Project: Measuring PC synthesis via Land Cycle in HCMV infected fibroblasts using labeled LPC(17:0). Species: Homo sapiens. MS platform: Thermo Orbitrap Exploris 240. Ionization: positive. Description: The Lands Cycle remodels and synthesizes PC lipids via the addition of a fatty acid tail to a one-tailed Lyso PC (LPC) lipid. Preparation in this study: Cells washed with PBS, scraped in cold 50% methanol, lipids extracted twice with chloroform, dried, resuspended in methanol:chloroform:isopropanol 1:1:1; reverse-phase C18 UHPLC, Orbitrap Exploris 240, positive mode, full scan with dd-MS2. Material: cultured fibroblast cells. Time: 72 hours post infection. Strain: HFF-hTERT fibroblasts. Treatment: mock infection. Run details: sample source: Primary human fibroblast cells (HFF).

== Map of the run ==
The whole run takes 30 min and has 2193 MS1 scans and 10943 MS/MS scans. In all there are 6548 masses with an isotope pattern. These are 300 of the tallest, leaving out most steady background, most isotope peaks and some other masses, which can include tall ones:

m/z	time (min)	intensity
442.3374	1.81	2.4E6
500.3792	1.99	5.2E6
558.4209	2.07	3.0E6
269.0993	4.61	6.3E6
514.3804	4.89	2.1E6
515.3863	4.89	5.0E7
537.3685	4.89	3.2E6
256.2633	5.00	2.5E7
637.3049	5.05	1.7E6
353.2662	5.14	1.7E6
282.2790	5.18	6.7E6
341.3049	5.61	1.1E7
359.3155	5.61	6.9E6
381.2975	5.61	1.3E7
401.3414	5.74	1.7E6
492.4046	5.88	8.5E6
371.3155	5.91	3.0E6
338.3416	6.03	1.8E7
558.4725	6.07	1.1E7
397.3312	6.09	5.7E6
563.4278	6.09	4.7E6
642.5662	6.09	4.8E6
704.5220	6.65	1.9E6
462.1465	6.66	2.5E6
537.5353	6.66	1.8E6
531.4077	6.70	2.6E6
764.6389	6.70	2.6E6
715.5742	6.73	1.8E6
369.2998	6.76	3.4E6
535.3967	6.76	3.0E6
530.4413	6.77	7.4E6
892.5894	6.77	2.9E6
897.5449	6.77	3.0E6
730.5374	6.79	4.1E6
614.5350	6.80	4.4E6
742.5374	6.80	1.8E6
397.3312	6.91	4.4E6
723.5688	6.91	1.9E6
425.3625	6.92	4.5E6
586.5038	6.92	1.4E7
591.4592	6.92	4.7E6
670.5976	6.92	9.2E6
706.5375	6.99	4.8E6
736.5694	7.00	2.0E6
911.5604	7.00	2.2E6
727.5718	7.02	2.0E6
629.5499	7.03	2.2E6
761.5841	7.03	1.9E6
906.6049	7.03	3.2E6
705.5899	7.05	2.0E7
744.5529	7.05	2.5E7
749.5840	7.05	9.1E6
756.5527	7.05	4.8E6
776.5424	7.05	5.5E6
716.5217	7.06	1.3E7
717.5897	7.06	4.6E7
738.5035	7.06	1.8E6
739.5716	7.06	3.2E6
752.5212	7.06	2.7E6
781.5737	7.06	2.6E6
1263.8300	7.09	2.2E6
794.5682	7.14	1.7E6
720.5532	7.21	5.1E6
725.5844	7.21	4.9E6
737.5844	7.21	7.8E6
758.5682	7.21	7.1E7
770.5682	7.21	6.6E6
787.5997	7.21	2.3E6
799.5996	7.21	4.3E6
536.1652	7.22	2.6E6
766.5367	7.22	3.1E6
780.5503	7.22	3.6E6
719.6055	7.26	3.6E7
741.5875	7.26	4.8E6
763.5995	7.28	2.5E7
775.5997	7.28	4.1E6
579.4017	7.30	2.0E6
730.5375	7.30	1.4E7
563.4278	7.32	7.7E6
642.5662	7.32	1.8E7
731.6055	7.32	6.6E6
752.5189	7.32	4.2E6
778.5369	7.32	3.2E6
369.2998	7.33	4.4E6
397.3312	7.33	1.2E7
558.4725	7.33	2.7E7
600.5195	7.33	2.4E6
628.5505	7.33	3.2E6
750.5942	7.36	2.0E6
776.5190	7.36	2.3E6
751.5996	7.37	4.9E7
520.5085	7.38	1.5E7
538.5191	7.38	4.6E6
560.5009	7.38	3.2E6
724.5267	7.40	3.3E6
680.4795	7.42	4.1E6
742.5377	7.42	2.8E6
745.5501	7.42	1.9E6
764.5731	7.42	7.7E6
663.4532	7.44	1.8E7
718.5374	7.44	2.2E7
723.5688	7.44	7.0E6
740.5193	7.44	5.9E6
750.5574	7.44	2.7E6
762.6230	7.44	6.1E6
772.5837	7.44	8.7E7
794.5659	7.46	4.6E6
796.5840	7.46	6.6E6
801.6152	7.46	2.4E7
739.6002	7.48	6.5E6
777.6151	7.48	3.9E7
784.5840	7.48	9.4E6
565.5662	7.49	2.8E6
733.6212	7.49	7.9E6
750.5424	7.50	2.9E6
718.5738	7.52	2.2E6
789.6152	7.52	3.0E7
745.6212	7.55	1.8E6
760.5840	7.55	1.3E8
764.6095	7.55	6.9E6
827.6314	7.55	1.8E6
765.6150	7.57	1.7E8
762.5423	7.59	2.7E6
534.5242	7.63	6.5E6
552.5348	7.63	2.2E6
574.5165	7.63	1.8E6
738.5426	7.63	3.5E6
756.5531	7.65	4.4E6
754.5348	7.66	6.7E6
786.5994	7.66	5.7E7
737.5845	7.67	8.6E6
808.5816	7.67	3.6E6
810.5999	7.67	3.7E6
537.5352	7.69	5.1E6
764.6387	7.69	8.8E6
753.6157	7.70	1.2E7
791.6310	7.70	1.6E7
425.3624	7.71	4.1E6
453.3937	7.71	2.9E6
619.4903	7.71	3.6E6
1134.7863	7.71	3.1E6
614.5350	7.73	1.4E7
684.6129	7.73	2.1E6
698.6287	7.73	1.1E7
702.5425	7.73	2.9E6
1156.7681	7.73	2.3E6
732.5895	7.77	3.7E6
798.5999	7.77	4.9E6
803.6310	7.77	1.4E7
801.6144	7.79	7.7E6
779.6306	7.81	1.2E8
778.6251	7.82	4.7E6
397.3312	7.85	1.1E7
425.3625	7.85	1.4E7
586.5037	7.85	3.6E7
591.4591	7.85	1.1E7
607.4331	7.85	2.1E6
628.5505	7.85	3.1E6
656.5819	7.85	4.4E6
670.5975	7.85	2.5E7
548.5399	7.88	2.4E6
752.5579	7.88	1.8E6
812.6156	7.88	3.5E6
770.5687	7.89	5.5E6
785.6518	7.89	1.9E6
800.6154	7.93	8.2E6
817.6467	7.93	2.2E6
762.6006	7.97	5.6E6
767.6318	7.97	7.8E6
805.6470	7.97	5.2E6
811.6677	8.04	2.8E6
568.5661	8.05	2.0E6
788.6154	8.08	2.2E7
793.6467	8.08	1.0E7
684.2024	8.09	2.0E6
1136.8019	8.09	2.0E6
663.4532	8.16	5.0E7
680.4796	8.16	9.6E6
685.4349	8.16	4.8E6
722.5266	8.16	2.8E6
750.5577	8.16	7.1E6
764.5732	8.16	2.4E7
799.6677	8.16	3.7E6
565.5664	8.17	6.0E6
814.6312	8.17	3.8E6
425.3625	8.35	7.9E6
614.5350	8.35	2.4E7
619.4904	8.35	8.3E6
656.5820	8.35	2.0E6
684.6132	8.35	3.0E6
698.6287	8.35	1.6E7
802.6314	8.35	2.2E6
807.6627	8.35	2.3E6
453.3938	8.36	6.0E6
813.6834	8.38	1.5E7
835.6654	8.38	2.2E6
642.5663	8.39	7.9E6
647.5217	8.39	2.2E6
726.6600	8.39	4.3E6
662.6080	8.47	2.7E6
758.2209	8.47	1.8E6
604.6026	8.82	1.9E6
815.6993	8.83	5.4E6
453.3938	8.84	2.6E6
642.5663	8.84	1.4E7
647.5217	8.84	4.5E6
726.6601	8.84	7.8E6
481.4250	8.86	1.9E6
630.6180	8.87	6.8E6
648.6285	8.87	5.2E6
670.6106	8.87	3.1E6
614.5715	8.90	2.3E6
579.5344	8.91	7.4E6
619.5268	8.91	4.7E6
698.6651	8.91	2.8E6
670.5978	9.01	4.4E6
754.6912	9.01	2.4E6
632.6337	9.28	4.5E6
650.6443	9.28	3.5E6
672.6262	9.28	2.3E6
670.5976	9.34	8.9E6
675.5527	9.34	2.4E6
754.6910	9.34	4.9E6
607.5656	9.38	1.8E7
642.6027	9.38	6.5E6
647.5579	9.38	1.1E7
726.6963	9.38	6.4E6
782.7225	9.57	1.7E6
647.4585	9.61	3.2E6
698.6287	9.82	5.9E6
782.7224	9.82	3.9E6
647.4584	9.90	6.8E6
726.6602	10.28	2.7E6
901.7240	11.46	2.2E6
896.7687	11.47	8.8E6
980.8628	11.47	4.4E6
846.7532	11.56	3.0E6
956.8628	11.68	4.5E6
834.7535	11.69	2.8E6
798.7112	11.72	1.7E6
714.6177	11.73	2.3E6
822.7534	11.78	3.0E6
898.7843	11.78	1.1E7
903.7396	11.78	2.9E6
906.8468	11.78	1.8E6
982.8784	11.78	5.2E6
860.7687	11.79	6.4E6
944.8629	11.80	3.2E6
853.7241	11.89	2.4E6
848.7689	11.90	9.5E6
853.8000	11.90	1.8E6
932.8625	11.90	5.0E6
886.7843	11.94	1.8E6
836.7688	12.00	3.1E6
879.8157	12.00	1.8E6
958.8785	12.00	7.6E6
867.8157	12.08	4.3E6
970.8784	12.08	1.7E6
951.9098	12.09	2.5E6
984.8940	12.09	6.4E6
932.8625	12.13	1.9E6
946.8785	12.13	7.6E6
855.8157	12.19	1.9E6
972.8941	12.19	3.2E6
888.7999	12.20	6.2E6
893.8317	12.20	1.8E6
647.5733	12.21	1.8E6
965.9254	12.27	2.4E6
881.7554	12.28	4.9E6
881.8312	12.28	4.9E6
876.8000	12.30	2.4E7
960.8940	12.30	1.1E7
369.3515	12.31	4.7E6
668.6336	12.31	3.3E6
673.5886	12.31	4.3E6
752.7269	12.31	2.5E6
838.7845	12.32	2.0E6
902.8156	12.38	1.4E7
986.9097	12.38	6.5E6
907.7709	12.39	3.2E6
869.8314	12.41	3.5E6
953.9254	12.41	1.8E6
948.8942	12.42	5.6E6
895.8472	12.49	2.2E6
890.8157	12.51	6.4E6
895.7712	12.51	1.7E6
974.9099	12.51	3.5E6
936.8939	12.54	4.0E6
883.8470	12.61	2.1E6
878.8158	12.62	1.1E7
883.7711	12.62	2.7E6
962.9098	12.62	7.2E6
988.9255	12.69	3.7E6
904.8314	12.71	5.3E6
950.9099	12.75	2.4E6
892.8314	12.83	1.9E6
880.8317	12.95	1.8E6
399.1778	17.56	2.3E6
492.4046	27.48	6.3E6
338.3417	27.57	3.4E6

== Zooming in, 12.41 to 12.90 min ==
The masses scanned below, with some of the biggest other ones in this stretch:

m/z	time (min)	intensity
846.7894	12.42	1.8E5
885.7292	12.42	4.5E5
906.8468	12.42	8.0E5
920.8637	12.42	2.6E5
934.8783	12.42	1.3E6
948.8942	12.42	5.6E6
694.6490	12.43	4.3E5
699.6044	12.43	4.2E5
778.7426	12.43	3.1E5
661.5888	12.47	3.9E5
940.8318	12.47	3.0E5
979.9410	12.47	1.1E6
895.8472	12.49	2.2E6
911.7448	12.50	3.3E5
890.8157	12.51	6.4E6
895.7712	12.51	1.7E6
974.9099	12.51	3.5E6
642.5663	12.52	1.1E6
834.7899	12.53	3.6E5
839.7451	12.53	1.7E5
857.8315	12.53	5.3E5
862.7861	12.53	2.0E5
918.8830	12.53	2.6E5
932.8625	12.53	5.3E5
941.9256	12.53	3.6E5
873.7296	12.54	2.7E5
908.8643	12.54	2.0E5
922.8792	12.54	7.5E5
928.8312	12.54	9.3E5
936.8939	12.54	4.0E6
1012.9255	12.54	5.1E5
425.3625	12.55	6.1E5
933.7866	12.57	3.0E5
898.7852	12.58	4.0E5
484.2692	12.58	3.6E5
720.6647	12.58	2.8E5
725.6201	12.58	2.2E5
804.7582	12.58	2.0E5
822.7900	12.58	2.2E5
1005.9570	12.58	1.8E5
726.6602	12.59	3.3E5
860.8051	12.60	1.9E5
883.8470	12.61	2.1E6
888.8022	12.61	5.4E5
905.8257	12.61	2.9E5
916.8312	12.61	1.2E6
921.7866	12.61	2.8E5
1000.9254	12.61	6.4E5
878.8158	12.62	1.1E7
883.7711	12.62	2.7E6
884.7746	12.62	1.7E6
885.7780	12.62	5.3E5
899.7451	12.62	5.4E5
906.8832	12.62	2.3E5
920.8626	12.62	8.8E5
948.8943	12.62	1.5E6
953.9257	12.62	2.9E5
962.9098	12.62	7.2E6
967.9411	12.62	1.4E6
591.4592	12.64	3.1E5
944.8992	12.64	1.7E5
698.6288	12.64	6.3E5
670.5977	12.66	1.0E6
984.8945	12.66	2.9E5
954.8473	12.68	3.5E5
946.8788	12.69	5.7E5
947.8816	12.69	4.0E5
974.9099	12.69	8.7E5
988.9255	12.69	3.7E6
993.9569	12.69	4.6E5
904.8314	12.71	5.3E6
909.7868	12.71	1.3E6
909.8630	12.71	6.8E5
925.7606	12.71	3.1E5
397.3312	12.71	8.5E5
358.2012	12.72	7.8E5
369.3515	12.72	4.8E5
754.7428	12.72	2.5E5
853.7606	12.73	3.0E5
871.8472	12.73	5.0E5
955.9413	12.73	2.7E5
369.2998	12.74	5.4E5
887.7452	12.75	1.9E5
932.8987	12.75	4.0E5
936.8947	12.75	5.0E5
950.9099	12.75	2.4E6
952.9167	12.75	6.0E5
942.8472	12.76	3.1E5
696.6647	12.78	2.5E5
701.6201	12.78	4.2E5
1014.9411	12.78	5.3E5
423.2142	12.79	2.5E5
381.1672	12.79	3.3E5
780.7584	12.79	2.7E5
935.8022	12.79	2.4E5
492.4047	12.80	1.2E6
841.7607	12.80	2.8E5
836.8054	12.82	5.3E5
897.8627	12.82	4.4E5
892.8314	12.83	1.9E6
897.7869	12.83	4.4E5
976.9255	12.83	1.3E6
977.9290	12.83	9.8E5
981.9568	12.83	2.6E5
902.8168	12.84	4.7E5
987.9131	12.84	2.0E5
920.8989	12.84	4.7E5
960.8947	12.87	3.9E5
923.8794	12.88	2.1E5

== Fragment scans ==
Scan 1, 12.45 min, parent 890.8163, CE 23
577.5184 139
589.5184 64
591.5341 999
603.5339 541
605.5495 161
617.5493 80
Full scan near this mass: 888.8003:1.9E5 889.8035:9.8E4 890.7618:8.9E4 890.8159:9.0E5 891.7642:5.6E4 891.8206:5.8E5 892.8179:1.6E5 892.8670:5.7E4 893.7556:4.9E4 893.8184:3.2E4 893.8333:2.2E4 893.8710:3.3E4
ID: Lipid: TG 53:2 (C56H104O6, [M+NH4]+). Only the total of carbons and double bonds is known.
Fragment ions: 577.5184: C37H69O4+; 589.5184: C38H69O4+; 591.5341: C38H71O4+; 603.5339: C39H71O4+; 605.5495: C39H73O4+; 617.5493: C40H73O4+

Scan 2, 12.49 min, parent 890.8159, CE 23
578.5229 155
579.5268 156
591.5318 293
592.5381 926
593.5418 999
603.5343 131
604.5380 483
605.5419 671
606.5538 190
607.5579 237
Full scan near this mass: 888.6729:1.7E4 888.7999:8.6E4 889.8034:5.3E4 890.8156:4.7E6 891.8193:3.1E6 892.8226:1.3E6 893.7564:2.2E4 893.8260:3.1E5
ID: Lipid: TG 53:2 (C56H104O6, [M+NH4]+).
Fragment ions: 603.5343: C39H71O4+

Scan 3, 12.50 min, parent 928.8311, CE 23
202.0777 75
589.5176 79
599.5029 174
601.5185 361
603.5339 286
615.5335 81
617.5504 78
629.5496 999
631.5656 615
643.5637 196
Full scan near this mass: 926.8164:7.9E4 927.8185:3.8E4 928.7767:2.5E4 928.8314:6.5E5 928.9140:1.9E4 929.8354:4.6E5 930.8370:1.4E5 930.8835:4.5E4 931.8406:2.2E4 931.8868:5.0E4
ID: Lipid: TG 56:4 (C59H106O6, [M+NH4]+).
Fragment ions: 589.5176: C38H69O4+; 599.5029: C39H67O4+; 601.5185: C39H69O4+; 603.5339: C39H71O4+; 615.5335: C40H71O4+; 617.5504: C40H73O4+; 629.5496: C41H73O4+; 631.5656: C41H75O4+; 643.5637: C42H75O4+

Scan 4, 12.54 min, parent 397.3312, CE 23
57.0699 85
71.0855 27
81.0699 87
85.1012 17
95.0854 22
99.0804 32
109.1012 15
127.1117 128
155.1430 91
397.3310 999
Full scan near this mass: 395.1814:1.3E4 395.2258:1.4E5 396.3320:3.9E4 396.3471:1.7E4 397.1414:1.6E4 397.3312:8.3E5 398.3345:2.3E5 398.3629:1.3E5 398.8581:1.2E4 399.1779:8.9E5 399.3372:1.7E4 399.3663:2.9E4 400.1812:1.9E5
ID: Ion formula C24H45O4+; adduct and structure open. Likely class: Fatty Acyls.
Fragment ions: 57.0699: C4H9+; 71.0855: C5H11+; 81.0699: C6H9+; 85.1012: C6H13+; 95.0854: C7H11+; 99.0804: C6H11O+; 109.1012: C8H13+; 127.1117: C8H15O+; 155.1430: C10H19O+; 397.3310: precursor

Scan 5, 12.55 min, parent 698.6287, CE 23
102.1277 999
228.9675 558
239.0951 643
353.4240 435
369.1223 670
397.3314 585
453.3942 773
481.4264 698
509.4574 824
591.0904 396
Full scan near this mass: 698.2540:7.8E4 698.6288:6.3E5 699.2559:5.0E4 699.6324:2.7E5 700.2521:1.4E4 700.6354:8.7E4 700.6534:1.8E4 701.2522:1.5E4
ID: Ion formula C42H84NO6+; adduct and structure open.
Fragment ions: 397.3314: C24H45O4+; 453.3942: C28H53O4+; 481.4264: C30H57O4+; 509.4574: C32H61O4+

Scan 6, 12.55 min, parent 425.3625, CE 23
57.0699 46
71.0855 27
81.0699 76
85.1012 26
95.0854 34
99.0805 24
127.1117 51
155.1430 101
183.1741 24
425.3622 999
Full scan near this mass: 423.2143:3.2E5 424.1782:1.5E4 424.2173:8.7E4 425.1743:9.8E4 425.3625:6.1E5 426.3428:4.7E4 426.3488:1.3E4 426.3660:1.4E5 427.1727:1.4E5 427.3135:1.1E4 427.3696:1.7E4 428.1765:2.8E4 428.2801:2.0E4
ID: Ion formula C26H49O4+; adduct and structure open. May be an in-source fragment.
Fragment ions: 57.0699: C4H9+; 71.0855: C5H11+; 81.0699: C6H9+; 85.1012: C6H13+; 95.0854: C7H11+; 99.0805: C6H11O+; 127.1117: C8H15O+; 155.1430: C10H19O+; 183.1741: C12H23O+; 425.3622: precursor

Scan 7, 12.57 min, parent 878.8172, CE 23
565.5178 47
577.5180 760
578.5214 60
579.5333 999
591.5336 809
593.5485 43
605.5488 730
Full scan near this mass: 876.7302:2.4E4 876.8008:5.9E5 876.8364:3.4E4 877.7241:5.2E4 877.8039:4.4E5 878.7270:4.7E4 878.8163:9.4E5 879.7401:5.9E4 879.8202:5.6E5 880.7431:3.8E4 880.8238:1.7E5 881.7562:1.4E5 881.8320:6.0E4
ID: Level 3: TG 52:1 | C55H104O6 | [M+NH4]+.
Fragment ions: 565.5178: C36H69O4+; 577.5180: C37H69O4+; 579.5333: C37H71O4+; 591.5336: C38H71O4+; 593.5485: C38H73O4+; 605.5488: C39H73O4+

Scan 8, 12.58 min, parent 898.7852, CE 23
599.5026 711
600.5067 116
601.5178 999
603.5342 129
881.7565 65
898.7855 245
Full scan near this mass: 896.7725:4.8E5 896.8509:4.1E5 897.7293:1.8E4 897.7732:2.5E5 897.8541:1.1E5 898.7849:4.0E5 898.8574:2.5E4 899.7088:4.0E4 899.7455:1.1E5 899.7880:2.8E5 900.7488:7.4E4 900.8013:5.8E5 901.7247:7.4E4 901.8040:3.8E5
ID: Likely formula C57H100O6 ([M+NH4]+, ion C57H104NO6+).
Fragment ions: 599.5026: C39H67O4+; 601.5178: C39H69O4+; 603.5342: C39H71O4+; 881.7565: C57H101O6+ (NH3 lost); 898.7855: precursor

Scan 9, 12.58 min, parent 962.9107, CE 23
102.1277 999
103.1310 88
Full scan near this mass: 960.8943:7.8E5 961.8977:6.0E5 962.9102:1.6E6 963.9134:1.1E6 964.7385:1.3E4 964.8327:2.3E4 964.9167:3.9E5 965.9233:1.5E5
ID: Best ion formula, uncertain: C61H120NO6+. A better scan would help confirm this.

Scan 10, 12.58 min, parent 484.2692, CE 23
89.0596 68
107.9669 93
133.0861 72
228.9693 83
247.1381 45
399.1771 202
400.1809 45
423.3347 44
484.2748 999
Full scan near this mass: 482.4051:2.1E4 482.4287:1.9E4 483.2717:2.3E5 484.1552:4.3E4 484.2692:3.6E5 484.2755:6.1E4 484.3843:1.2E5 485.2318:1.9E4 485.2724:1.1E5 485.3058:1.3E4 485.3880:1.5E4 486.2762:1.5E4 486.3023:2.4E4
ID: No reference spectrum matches. No confident formula.

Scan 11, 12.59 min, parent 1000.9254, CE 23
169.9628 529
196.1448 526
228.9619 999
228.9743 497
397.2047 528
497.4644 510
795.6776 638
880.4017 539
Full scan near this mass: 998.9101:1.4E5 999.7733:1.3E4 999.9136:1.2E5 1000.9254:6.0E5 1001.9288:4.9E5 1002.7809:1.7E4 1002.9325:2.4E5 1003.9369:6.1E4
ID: Best ion formula, uncertain: C64H122NO6+. Some main peaks are unassigned, so the spectrum may be mixed.

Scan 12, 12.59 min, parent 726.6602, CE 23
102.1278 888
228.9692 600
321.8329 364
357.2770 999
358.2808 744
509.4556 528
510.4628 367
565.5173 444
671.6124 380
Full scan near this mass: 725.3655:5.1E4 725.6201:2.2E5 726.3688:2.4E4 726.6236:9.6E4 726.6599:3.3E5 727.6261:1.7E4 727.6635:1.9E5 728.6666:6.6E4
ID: Ion formula C44H88NO6+; adduct and structure open.

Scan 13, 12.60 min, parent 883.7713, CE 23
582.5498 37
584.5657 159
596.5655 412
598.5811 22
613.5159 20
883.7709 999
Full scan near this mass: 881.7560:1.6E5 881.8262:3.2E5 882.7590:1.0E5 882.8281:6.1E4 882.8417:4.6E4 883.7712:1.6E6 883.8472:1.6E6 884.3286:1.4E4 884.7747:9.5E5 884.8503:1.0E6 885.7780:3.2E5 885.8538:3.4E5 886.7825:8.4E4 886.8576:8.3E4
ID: Comes out with scan 7, and together they fit one molecule, C55H104O6, as [M+NH4]+ there and [M+Na]+ here. The ion is then C55H104NaO6+.

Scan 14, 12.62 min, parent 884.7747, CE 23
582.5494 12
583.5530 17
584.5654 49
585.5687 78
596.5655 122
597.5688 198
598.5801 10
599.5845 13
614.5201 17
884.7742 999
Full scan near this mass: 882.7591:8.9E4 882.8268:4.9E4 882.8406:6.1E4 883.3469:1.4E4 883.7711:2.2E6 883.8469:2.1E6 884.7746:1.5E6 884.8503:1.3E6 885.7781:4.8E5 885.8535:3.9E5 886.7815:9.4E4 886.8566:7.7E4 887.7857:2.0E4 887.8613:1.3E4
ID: Ion formula C55H104NaO6+; adduct and structure open. The selected precursor is its M+1 isotope peak.

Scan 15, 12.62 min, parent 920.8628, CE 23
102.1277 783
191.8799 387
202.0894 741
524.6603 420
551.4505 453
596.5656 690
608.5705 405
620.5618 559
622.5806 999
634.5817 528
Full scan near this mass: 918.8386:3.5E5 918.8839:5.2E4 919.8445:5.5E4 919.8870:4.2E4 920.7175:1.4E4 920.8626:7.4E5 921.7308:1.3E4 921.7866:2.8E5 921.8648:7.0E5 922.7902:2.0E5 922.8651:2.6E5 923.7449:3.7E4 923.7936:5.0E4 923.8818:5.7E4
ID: Best ion formula, uncertain: C58H114NO6+.

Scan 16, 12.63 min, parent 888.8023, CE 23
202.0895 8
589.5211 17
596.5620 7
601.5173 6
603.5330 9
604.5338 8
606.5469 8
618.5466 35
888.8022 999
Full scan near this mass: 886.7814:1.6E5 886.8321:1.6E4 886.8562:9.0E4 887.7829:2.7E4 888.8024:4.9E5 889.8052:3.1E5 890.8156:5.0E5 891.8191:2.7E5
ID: Formula only (level 4): ion C56H106NO6+; adduct uncertain.
Fragment ions: 596.5620: C37H74NO4+; 601.5173: C39H69O4+; 603.5330: C39H71O4+; 606.5469: C38H72NO4+; 618.5466: C39H72NO4+; 888.8022: precursor

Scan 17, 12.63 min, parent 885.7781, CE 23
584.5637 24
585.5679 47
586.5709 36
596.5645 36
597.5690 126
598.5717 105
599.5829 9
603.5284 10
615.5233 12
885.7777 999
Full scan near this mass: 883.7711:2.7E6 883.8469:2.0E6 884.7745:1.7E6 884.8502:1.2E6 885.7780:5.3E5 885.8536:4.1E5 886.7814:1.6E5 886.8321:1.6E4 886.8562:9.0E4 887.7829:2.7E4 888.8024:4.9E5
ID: Best ion formula, uncertain: C55H104NaO6+. The selected precursor is its M+2 isotope peak.

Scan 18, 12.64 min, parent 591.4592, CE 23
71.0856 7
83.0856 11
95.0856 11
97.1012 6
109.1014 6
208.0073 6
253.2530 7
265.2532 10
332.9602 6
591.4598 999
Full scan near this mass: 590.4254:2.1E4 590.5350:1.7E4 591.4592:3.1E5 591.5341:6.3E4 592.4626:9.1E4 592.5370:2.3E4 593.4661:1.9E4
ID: Best ion formula, uncertain: C34H64NaO6+.
Fragment ions: 71.0856: C5H11+; 83.0856: C6H11+; 95.0856: C7H11+; 97.1012: C7H13+; 109.1014: C8H13+; 253.2530: C17H33O+; 265.2532: C18H33O+; 591.4598: precursor

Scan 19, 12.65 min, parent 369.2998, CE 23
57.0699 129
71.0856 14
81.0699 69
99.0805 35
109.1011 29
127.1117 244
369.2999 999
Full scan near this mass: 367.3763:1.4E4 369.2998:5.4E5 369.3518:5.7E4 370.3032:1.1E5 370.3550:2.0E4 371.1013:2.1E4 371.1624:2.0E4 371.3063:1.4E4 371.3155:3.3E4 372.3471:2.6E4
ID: Ion formula C22H41O4+; adduct and structure open. Likely class: Fatty Acyls. May be an in-source fragment.
Fragment ions: 57.0699: C4H9+; 71.0856: C5H11+; 81.0699: C6H9+; 99.0805: C6H11O+; 109.1011: C8H13+; 127.1117: C8H15O+; 369.2999: precursor

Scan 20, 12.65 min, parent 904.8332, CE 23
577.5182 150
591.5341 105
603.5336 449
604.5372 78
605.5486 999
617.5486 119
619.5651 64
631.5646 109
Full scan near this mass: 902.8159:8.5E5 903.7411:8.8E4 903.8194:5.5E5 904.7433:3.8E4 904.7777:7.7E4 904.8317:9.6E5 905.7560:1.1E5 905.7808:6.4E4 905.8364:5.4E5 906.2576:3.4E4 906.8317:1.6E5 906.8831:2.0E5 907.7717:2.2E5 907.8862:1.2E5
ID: triacylglycerol; TG 54:2; C57H106O6; [M+NH4]+.
Fragment ions: 577.5182: C37H69O4+; 591.5341: C38H71O4+; 603.5336: C39H71O4+; 605.5486: C39H73O4+; 617.5486: C40H73O4+; 619.5651: C40H75O4+; 631.5646: C41H75O4+

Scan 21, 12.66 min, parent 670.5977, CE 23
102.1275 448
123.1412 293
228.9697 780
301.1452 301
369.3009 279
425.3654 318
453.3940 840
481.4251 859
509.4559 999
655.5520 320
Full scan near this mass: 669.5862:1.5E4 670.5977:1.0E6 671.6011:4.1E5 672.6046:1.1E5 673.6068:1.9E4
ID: Ion formula C40H80NO6+; adduct and structure open. Likely class: Glycerolipids.
Fragment ions: 369.3009: C22H41O4+; 453.3940: C28H53O4+; 481.4251: C30H57O4+; 509.4559: C32H61O4+

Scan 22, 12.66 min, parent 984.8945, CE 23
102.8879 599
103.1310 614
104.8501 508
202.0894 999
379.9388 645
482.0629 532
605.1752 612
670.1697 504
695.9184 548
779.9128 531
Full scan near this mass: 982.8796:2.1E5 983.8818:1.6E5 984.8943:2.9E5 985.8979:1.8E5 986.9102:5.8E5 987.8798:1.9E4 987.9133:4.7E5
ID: Best ion formula, uncertain: C63H118NO6+. Some main peaks are unassigned, so the spectrum may be mixed.

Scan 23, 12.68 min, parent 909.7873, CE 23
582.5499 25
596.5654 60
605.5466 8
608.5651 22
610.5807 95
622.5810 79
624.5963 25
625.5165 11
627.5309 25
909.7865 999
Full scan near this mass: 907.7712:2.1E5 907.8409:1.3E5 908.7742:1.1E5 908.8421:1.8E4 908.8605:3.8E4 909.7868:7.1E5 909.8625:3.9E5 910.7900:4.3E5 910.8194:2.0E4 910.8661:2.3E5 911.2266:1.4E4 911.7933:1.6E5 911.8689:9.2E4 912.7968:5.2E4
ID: Elutes with scan 20, and together they fit one molecule, C57H106O6, as [M+NH4]+ there and [M+Na]+ here. So this ion is probably C57H106NaO6+.

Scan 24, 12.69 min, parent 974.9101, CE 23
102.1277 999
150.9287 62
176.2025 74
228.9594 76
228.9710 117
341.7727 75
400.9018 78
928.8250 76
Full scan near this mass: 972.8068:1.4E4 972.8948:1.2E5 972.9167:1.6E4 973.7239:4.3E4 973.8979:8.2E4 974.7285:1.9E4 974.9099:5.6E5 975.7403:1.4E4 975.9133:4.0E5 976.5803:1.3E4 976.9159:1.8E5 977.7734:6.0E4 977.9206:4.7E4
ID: Best ion formula, uncertain: C62H120NO6+. A better scan would help confirm this.

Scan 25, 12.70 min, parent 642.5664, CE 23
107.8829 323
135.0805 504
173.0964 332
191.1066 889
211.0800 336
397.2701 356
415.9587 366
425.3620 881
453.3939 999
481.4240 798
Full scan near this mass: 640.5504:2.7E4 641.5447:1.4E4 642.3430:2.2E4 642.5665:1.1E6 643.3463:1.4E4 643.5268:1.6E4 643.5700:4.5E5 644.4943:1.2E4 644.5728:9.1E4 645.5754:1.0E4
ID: Likely formula C38H72O6 ([M+NH4]+, ion C38H76NO6+).
Fragment ions: 135.0805: C9H11O+; 173.0964: C12H13O+; 191.1066: C12H15O2+; 425.3620: C26H49O4+; 453.3939: C28H53O4+; 481.4240: C30H57O4+

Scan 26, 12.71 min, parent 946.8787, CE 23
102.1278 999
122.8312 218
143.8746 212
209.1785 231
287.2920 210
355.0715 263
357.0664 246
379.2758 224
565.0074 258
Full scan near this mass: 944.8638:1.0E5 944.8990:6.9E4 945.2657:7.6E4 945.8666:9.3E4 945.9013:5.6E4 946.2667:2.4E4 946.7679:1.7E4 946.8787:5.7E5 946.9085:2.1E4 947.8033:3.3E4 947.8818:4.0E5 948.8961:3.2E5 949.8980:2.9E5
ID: Best ion formula, uncertain: C60H116NO6+.

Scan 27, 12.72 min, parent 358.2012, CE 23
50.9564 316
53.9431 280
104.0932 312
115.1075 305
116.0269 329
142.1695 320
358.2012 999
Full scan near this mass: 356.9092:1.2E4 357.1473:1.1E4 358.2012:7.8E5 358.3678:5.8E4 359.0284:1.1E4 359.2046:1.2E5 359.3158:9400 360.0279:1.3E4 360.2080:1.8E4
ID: Best ion formula, uncertain: C21H28NO4+. A better scan would help confirm this.

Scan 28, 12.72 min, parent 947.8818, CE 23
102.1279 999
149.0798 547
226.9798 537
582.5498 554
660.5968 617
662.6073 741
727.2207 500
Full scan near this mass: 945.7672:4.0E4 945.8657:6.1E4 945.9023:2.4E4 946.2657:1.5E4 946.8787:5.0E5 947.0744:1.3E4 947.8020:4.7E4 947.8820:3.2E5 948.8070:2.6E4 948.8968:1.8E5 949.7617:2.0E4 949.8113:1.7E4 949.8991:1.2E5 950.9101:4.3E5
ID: Best ion formula, uncertain: C60H116NO6+. The selected precursor is its M+1 isotope peak.

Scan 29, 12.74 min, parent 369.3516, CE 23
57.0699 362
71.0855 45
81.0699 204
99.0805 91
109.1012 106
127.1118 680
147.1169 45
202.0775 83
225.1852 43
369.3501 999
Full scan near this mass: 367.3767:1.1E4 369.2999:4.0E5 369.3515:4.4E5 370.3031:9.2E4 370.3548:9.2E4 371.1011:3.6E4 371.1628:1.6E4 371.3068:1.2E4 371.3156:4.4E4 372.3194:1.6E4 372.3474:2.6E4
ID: Ion formula C27H45+; adduct and structure open. A better scan would help confirm this.

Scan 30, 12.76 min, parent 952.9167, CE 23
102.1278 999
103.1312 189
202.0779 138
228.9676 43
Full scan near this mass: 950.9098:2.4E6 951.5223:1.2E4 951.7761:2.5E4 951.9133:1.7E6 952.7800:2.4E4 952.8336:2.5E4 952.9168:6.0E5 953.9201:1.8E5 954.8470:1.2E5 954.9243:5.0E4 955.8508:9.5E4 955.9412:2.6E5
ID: Best ion formula, uncertain: C60H120NO6+. The selected precursor is its M+2 isotope peak.

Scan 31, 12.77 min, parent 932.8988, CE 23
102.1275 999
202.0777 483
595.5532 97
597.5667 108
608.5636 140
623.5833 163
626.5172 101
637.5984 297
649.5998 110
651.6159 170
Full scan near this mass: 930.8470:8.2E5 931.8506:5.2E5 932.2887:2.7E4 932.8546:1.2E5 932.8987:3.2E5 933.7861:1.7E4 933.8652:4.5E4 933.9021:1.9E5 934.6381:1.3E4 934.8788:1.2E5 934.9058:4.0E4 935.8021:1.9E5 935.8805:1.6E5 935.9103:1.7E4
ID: Best ion formula, uncertain: C60H118NO5+. This ion alone may not settle the call.
Fragment ions: 102.1275: C6H16N+

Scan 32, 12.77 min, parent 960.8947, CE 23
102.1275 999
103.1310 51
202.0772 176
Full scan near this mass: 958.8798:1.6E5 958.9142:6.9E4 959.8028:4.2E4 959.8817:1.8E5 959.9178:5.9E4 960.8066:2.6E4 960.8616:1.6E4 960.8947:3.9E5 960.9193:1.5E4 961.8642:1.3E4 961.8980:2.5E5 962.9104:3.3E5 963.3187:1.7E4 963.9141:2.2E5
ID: Best ion formula, uncertain: C61H118NO6+. A better scan would help confirm this.

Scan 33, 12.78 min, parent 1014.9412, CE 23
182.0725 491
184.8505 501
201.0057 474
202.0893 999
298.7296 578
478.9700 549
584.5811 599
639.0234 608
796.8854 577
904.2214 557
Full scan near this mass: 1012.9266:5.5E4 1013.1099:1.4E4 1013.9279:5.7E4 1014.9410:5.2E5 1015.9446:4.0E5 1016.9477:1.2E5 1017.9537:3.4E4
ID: Best ion formula, uncertain: C65H124NO6+. Some main peaks are unassigned, so the spectrum may be mixed.

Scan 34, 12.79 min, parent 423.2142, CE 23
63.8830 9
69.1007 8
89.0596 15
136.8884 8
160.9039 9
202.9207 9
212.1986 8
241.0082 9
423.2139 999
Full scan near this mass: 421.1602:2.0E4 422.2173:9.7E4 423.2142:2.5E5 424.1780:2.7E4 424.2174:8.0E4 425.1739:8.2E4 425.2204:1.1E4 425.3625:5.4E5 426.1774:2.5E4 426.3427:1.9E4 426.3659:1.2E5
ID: Best ion formula, uncertain: C24H32NaO5+. This ion alone may not settle the call.

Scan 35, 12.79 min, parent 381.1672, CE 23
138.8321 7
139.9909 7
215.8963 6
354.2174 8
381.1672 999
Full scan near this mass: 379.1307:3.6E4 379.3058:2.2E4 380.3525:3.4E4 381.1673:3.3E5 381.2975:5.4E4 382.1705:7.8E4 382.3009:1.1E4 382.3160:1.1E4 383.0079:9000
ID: Best ion formula, uncertain: C21H26NaO5+. This ion alone may not settle the call.

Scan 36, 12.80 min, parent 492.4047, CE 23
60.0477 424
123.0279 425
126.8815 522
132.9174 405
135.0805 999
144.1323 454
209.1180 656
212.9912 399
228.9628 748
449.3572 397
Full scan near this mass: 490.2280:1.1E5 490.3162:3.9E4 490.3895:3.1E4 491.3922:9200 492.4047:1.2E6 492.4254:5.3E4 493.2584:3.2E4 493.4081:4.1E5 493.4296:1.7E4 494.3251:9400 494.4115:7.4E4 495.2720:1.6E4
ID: Best ion formula, uncertain: C30H54NO4+. Some main peaks are unassigned, so the spectrum may be mixed.

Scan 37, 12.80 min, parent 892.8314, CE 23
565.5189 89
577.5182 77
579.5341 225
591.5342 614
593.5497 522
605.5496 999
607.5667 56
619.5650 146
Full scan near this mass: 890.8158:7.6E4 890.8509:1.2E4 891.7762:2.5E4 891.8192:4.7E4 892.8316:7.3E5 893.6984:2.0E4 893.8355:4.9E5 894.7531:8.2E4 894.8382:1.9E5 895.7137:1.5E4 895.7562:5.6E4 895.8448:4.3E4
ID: Level 3: TG 53:1 | C56H106O6 | [M+NH4]+. Only the total of carbons and double bonds is known.
Fragment ions: 565.5189: C36H69O4+; 577.5182: C37H69O4+; 579.5341: C37H71O4+; 591.5342: C38H71O4+; 593.5497: C38H73O4+; 605.5496: C39H73O4+; 607.5667: C39H75O4+; 619.5650: C40H75O4+

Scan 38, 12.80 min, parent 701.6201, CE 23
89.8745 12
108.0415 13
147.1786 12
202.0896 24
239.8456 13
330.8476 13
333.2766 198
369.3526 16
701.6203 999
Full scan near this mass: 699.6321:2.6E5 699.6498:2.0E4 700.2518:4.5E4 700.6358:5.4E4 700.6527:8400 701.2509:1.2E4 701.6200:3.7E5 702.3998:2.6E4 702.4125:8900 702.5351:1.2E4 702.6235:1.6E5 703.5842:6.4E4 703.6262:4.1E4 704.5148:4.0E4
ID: Tentatively the lipid CE 20:1 (C47H82O2, [M+Na]+). A better scan would help confirm this.
Fragment ions: 333.2766: C20H38NaO2+; 369.3526: C27H45+; 701.6203: precursor

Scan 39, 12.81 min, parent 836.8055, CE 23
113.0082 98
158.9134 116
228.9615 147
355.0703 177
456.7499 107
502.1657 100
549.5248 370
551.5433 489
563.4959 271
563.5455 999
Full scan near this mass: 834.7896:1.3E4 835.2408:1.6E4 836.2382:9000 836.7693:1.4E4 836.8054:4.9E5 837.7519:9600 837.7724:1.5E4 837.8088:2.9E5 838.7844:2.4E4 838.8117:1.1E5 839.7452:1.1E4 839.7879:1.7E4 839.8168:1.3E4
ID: Best ion formula, uncertain: C53H106NO5+. A better scan would help confirm this.

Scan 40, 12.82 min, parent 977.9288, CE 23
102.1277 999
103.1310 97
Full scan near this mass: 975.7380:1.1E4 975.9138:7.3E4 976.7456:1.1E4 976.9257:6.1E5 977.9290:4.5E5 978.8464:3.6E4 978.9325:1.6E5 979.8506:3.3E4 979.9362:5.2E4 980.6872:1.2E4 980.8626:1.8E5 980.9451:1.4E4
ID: Best ion formula, uncertain: C62H122NO6+. The selected precursor is its M+1 isotope peak.

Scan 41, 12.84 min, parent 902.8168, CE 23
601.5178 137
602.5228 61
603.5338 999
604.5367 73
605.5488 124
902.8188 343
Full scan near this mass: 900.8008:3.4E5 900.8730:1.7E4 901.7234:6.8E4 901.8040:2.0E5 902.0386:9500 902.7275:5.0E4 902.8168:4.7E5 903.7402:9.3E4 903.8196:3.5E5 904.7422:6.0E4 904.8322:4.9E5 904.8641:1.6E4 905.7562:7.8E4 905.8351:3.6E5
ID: Lipid: TG 54:3 (C57H104O6, [M+NH4]+).
Fragment ions: 601.5178: C39H69O4+; 603.5338: C39H71O4+; 605.5488: C39H73O4+; 902.8188: precursor

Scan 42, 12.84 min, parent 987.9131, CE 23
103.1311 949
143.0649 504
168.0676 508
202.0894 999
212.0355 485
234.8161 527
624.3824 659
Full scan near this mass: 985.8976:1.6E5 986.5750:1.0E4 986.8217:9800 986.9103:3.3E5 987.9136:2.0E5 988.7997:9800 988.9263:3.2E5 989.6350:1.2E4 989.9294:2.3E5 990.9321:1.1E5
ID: Best ion formula, uncertain: C63H120NO6+. The selected precursor is its M+1 isotope peak.

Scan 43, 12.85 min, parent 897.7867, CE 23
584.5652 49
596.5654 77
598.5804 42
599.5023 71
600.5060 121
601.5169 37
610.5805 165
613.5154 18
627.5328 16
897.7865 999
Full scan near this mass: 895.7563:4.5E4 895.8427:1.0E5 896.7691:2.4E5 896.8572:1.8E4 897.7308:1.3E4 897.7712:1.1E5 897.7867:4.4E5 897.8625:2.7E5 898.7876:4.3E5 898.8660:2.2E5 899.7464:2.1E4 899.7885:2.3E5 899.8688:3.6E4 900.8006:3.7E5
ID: Elutes with scan 37, and together they fit one molecule, C56H106O6, as [M+NH4]+ there and [M+Na]+ here. That would make the ion C56H106NaO6+.

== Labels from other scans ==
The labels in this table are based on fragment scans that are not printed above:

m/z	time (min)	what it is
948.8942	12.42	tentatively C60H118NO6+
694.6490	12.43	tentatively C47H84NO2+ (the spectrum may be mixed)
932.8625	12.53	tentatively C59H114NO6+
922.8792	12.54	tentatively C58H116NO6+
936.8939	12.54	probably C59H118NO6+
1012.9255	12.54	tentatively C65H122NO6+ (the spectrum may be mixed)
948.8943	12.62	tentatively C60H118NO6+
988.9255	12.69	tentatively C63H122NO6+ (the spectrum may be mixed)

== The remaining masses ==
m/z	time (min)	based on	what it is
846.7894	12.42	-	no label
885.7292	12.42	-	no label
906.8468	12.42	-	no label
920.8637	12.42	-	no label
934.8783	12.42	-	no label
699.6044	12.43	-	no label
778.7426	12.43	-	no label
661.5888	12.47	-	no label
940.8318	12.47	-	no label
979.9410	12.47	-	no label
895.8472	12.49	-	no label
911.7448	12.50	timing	probably [M+K]+ of the molecule that gives 890.8157 (TG 53:2)
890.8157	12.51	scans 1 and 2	TG 53:2, C56H104O6 [M+NH4]+
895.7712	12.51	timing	probably [M+Na]+ of the molecule that gives 890.8157 (TG 53:2)
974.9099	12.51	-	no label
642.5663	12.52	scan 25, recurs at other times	probably C38H72O6 [M+NH4]+ (perhaps background, or a peak's tail)
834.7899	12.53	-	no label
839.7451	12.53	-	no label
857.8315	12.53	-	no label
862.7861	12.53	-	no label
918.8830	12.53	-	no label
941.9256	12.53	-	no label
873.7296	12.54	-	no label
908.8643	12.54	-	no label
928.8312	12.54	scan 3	TG 56:4, C59H106O6 [M+NH4]+
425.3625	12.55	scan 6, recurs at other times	C26H49O4+ (perhaps background, or a peak's tail)
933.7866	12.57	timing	probably [M+Na]+ of the molecule that gives 928.8312 (TG 56:4)
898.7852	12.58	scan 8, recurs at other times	probably C57H100O6 [M+NH4]+ (perhaps background, or a peak's tail)
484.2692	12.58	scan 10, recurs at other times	no label (perhaps background, or a peak's tail)
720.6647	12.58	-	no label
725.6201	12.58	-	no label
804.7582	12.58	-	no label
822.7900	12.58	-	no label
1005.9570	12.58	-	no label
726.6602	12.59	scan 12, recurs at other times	probably C44H88NO6+ (perhaps background, or a peak's tail)
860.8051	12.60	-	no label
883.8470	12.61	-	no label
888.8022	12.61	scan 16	C56H106NO6+
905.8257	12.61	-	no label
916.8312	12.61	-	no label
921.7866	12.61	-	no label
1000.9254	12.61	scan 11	tentatively C64H122NO6+ (the spectrum may be mixed)
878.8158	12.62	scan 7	TG 52:1, C55H104O6 [M+NH4]+
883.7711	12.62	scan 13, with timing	probably [M+Na]+ of the molecule that gives 878.8158 (TG 52:1)
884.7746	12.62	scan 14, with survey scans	probably an isotope peak of 883.7711
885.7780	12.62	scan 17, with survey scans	probably an isotope peak of 883.7711
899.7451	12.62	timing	probably [M+K]+ of the molecule that gives 878.8158 (TG 52:1)
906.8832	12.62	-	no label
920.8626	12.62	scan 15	tentatively C58H114NO6+
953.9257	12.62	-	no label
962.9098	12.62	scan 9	tentatively C61H120NO6+
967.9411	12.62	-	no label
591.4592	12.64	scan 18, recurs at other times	tentatively C34H64NaO6+ (perhaps background, or a peak's tail)
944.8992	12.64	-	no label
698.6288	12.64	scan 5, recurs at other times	C42H84NO6+ (perhaps background, or a peak's tail)
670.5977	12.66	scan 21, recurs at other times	C40H80NO6+ (perhaps background, or a peak's tail)
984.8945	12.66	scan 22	tentatively C63H118NO6+ (the spectrum may be mixed)
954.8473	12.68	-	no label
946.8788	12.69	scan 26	tentatively C60H116NO6+
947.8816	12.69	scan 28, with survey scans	probably an isotope peak of 946.8788
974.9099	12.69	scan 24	tentatively C62H120NO6+
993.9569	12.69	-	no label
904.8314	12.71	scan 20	TG 54:2, C57H106O6 [M+NH4]+
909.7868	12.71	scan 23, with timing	probably [M+Na]+ of the molecule that gives 904.8314 (TG 54:2)
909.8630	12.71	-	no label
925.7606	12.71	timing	probably [M+K]+ of the molecule that gives 904.8314 (TG 54:2)
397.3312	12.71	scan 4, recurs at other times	C24H45O4+ (perhaps background, or a peak's tail)
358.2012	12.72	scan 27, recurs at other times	tentatively C21H28NO4+ (perhaps background, or a peak's tail)
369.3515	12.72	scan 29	probably C27H45+
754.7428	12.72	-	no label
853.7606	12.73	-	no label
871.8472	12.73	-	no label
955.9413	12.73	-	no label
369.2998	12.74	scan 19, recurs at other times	C22H41O4+ (perhaps background, or a peak's tail)
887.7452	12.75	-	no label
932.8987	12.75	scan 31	tentatively C60H118NO5+
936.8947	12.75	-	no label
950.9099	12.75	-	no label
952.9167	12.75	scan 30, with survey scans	probably an isotope peak of 950.9099
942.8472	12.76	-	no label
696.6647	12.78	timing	probably [M+NH4]+ of the molecule that gives 701.6201 (tentatively CE 20:1)
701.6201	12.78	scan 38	tentatively CE 20:1, C47H82O2 [M+Na]+
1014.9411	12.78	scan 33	tentatively C65H124NO6+ (the spectrum may be mixed)
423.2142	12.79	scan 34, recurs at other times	tentatively C24H32NaO5+ (perhaps background, or a peak's tail)
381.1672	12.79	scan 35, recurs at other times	tentatively C21H26NaO5+ (perhaps background, or a peak's tail)
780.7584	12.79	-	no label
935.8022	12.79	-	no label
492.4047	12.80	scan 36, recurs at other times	tentatively C30H54NO4+ (the spectrum may be mixed) (perhaps background, or a peak's tail)
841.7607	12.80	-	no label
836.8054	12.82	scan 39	tentatively C53H106NO5+
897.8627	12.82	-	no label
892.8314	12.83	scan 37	TG 53:1, C56H106O6 [M+NH4]+
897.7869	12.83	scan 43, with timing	probably [M+Na]+ of the molecule that gives 892.8314 (TG 53:1)
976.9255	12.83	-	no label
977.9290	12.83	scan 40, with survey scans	probably an isotope peak of 976.9255
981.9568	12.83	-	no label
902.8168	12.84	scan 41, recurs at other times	TG 54:3, C57H104O6 [M+NH4]+ (perhaps background, or a peak's tail)
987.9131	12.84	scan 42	perhaps an isotope peak of C63H120NO6+
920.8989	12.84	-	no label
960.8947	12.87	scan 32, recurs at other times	tentatively C61H118NO6+ (perhaps background, or a peak's tail)
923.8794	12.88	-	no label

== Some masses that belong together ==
- At 12.51 min, 3 masses probably come from one molecule, TG 53:2 (C56H104O6): 890.8157 [M+NH4]+, 895.7712 [M+Na]+ and 911.7448 [M+K]+.
- At 12.54 min, 2 masses probably come from one molecule, TG 56:4 (C59H106O6): 928.8312 [M+NH4]+ and 933.7866 [M+Na]+.
- At 12.62 min, 3 masses probably come from one molecule, TG 52:1 (C55H104O6): 878.8158 [M+NH4]+, 883.7711 [M+Na]+ and 899.7451 [M+K]+.
- At 12.71 min, 3 masses probably come from one molecule, TG 54:2 (C57H106O6): 904.8314 [M+NH4]+, 909.7868 [M+Na]+ and 925.7606 [M+K]+.
- At 12.78 min, 2 masses probably come from one molecule, tentatively CE 20:1 (C47H82O2): 701.6201 [M+Na]+ and 696.6647 [M+NH4]+.
- At 12.83 min, 2 masses probably come from one molecule, TG 53:1 (C56H106O6): 892.8314 [M+NH4]+ and 897.7869 [M+Na]+.